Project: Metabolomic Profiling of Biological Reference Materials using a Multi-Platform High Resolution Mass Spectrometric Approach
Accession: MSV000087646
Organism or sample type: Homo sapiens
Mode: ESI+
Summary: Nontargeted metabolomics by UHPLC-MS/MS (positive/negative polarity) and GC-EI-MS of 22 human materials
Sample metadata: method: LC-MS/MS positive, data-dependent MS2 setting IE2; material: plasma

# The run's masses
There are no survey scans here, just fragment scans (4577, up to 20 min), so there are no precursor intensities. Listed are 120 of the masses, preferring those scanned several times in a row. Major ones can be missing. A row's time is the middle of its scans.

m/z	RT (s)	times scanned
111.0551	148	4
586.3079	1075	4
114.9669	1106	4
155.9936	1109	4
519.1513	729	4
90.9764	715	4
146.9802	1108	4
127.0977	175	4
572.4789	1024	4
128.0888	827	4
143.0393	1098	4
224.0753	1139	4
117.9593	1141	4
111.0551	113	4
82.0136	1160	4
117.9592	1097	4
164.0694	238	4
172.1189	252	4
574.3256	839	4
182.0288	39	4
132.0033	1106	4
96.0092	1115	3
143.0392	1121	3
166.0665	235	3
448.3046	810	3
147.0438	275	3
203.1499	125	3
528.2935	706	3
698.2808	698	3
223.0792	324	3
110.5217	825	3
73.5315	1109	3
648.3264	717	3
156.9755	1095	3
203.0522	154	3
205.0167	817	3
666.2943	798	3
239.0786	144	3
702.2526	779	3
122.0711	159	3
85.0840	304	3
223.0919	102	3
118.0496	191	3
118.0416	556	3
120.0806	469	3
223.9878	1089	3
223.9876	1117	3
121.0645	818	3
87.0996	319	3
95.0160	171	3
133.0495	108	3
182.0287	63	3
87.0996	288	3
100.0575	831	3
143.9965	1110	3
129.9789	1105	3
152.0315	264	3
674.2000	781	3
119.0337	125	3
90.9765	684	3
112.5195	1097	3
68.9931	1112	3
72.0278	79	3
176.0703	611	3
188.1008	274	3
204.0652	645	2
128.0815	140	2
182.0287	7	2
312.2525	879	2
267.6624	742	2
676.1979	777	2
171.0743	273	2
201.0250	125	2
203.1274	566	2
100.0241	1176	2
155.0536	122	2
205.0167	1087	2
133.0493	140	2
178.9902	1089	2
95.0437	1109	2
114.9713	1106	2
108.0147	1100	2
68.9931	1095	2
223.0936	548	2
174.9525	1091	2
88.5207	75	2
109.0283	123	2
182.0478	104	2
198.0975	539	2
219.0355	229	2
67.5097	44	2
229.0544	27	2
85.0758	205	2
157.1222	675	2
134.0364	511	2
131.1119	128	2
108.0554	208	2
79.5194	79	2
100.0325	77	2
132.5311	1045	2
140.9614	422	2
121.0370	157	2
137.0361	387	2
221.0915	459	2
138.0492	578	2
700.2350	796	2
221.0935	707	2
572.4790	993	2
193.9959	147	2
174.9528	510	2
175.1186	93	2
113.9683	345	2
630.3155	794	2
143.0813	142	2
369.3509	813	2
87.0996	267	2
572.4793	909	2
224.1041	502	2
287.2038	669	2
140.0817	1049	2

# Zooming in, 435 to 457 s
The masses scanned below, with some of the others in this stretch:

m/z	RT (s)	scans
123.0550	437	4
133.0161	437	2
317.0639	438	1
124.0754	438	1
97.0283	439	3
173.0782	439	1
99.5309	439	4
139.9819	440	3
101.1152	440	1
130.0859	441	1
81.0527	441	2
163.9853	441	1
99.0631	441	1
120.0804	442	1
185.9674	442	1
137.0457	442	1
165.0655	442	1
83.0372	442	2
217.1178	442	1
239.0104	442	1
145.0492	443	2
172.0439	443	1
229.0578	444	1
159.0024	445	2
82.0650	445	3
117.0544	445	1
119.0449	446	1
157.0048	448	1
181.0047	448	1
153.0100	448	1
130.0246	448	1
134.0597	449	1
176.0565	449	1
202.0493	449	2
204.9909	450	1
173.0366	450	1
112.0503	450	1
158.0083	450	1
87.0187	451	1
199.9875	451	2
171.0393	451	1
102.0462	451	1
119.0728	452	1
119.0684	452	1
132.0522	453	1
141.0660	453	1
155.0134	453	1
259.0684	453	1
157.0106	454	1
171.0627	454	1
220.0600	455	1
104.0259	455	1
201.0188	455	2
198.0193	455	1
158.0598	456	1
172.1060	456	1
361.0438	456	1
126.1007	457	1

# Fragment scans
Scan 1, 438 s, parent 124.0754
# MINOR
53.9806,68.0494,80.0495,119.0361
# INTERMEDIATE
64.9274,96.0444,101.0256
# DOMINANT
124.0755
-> C7H10NO+; most likely C7H9NO as [M+H]+. No structure assigned. Estimated probability 0.95.
Ranked candidates for C7H9NO [M+H]+:
- 2-ethoxypyridine, CCOc1ccccn1 (0.20)
- 3-ethoxypyridine, CCOc1cccnc1 (0.07)
- not listed (0.73)

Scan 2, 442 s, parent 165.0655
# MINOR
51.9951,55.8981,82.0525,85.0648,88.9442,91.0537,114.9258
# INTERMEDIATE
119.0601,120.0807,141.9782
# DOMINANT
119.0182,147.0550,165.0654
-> The ion is C8H9N2O2+. Estimated probability 0.98.

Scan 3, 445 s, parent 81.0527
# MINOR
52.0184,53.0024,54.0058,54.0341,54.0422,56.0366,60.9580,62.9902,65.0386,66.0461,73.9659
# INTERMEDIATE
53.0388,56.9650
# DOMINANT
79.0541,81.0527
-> No formula scored well. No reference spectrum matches.

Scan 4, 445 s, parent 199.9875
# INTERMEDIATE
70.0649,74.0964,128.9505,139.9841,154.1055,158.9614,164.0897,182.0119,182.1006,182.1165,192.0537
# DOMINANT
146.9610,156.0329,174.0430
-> Likely inorganic or metal-containing ion. A better scan would help confirm this. Estimated probability 0.78.

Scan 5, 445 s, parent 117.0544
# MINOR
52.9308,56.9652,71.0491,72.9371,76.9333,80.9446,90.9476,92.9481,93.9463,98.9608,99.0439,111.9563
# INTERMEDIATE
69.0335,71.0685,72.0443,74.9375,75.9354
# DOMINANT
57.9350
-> C5H9O3+; most likely C5H8O3 as [M+H]+. No structure assigned.

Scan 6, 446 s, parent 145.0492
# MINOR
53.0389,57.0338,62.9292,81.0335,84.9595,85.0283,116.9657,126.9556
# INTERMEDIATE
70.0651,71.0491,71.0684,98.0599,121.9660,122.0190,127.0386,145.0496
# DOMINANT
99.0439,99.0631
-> Neutral losses: H2O to 127.0386, CH2O2 to 99.0439, C2H2O3 to 71.0491. Small ions: 127.0386 C6H7O3+, 99.0439 C5H7O2+, 81.0335 C5H5O+, 71.0491 C4H7O+. No formula scored well. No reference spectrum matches.

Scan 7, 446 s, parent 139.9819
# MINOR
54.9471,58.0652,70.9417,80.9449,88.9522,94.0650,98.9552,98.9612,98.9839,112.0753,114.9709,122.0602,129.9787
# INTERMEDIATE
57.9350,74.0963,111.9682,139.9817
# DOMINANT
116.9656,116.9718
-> Likely inorganic or metal-containing ion. Estimated probability 0.80.

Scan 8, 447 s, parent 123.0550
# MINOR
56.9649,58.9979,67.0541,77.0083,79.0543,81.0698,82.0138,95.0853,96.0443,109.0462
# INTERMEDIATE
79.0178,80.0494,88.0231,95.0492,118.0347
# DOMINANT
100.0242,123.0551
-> Neutral losses: HNCO to 80.0494. Best ion formula, uncertain: C6H7N2O+.

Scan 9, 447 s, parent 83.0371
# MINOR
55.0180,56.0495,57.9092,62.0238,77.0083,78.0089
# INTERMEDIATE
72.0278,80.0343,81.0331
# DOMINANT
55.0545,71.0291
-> No formula scored well. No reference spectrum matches.

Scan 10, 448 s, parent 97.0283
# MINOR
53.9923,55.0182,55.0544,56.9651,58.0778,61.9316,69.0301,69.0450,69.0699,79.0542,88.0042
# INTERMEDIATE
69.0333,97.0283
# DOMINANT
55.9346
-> Neutral losses: CO to 69.0333. Best ion formula, uncertain: C5H5O2+.

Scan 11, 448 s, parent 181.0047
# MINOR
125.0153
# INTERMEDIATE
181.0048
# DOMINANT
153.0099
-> The ion is C9H6ClO2+. Estimated probability 0.98.

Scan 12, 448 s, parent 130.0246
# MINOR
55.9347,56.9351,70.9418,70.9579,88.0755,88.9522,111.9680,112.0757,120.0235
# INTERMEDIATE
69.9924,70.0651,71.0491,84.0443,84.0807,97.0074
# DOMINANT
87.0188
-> C3H4N3O3+; most likely C3H3N3O3 as [M+H]+. No structure assigned. Estimated probability 0.97.
Ranked candidates for C3H3N3O3 [M+H]+:
- Cyanuric acid, Oc1nc(O)nc(O)n1 (0.42)
- not listed (0.58)

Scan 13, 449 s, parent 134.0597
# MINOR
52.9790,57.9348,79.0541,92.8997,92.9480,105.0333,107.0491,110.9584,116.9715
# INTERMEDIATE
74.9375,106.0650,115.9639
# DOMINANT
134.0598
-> Neutral losses: HCN to 107.0491, CO to 106.0650. The ion is C8H8NO+. A better scan would help confirm this.

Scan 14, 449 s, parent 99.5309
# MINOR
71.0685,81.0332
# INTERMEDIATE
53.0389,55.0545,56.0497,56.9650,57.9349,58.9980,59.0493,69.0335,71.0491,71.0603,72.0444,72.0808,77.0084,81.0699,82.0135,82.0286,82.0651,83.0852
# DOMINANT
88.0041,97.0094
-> No formula scored well. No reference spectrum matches.

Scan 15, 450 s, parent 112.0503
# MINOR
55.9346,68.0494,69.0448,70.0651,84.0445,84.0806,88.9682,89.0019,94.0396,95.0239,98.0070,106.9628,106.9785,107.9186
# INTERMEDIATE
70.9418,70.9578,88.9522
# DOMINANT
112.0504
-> Neutral losses: NH3 to 95.0239, HNCO to 69.0448. C4H6N3O+; most likely C4H5N3O as [M+H]+. No structure assigned.

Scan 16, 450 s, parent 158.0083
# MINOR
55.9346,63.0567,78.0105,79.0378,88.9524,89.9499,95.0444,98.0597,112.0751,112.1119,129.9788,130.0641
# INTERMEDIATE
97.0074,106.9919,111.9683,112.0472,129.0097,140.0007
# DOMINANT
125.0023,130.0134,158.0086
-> Neutral losses: CO to 130.0134. The ion is C7H6ClO2+. The selected precursor is its M+1 isotope peak.

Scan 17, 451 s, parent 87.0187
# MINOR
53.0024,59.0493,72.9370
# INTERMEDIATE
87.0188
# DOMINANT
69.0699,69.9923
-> Neutral losses: NH3 to 69.9923. The ion is C2H3N2O2+. Possibly formed in the source.

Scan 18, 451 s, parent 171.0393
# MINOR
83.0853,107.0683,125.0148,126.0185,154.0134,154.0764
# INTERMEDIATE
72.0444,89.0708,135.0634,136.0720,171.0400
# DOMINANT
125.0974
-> Neutral losses: HCl to 135.0634. Small ions: 154.0134 C6H4NO4+, 72.0444 C3H6NO+. No formula scored well. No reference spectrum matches.

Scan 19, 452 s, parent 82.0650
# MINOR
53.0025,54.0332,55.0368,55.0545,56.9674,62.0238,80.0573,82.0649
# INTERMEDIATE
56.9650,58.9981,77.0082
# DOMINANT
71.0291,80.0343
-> The ion is C5H8N+. Another ion of the same compound would help confirm this. Much of the strong signal is not assigned to this ion.

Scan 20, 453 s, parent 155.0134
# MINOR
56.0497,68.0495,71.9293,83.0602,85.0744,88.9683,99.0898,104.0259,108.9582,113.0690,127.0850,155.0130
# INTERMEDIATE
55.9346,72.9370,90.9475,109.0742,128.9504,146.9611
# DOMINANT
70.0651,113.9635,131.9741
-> Best ion formula, uncertain: C4H9Cl2N2+. Possibly formed in the source. Much of the strong signal is not assigned to this ion.

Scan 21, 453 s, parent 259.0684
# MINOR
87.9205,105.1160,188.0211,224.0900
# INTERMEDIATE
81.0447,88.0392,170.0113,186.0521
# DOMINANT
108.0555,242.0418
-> Neutral losses: NH3 to 242.0418. Small ions: 108.0555 C5H6N3+, 88.0392 C3H6NO2+, 81.0447 C4H5N2+. No formula scored well. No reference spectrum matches.

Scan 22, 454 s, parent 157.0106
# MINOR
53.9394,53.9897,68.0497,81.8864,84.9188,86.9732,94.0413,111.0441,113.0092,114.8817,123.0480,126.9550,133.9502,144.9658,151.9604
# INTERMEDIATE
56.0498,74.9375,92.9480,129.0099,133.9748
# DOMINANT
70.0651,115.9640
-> No formula scored well. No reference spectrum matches.

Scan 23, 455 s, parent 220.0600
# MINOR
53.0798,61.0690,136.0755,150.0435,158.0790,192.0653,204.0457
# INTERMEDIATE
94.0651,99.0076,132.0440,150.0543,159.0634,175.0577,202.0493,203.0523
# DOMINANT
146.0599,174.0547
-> The ion is C11H10NO4+. Estimated probability 1.00.
Ranked candidates for C11H9NO4 [M+H]+:
- 2,5-dioxo-1-phenylpyrrolidine-3-carboxylic acid, O=C(O)C1CC(=O)N(c2ccccc2)C1=O (0.15)
- not listed (0.85)

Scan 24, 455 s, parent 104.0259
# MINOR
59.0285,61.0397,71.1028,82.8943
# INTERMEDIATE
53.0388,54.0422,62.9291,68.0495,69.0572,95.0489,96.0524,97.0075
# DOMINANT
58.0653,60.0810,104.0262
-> Neutral losses: HCl to 68.0495. Best ion formula, uncertain: C4H7ClN+. Possibly formed in the source.

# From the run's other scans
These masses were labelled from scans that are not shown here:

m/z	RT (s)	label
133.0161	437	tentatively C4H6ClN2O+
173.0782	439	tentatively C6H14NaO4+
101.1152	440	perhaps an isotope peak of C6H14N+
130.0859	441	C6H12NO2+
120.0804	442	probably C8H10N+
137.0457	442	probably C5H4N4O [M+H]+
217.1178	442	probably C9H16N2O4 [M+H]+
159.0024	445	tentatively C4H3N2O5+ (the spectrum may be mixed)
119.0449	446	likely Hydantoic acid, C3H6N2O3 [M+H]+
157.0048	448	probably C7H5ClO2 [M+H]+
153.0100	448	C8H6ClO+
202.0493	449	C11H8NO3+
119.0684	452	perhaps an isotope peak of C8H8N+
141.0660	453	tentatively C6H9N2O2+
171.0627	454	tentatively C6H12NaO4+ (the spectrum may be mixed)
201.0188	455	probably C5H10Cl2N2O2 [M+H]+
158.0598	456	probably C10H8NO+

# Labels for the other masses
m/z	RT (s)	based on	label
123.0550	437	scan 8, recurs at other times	tentatively C6H7N2O+ (perhaps background, or a peak's tail)
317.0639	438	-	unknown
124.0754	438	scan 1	probably C7H9NO [M+H]+
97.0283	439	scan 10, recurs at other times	tentatively C5H5O2+ (perhaps background, or a peak's tail)
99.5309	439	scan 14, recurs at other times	unknown (perhaps background, or a peak's tail)
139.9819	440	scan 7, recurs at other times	probably an inorganic or metal-containing ion (perhaps background, or a peak's tail)
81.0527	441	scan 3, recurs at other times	unknown (perhaps background, or a peak's tail)
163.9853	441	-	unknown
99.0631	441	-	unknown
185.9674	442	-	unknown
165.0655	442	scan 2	C8H9N2O2+
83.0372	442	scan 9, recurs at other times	unknown (perhaps background, or a peak's tail)
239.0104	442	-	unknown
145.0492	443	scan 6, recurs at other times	unknown (perhaps background, or a peak's tail)
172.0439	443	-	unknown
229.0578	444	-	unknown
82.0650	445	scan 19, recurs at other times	probably C5H8N+ (the spectrum may be mixed) (perhaps background, or a peak's tail)
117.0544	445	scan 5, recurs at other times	probably C5H8O3 [M+H]+ (perhaps background, or a peak's tail)
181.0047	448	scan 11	C9H6ClO2+
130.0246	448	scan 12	probably C3H3N3O3 [M+H]+
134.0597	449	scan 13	probably C8H8NO+
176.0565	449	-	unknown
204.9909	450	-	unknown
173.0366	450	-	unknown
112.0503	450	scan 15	probably C4H5N3O [M+H]+
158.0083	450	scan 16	perhaps an isotope peak of C7H6ClO2+
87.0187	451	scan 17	probably C2H3N2O2+
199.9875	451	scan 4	probably an inorganic or metal-containing ion
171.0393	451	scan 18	unknown
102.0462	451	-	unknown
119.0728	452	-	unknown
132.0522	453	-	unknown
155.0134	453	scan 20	tentatively C4H9Cl2N2+ (the spectrum may be mixed)
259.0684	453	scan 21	unknown
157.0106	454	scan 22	unknown
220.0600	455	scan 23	C11H10NO4+
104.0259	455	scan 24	tentatively C4H7ClN+
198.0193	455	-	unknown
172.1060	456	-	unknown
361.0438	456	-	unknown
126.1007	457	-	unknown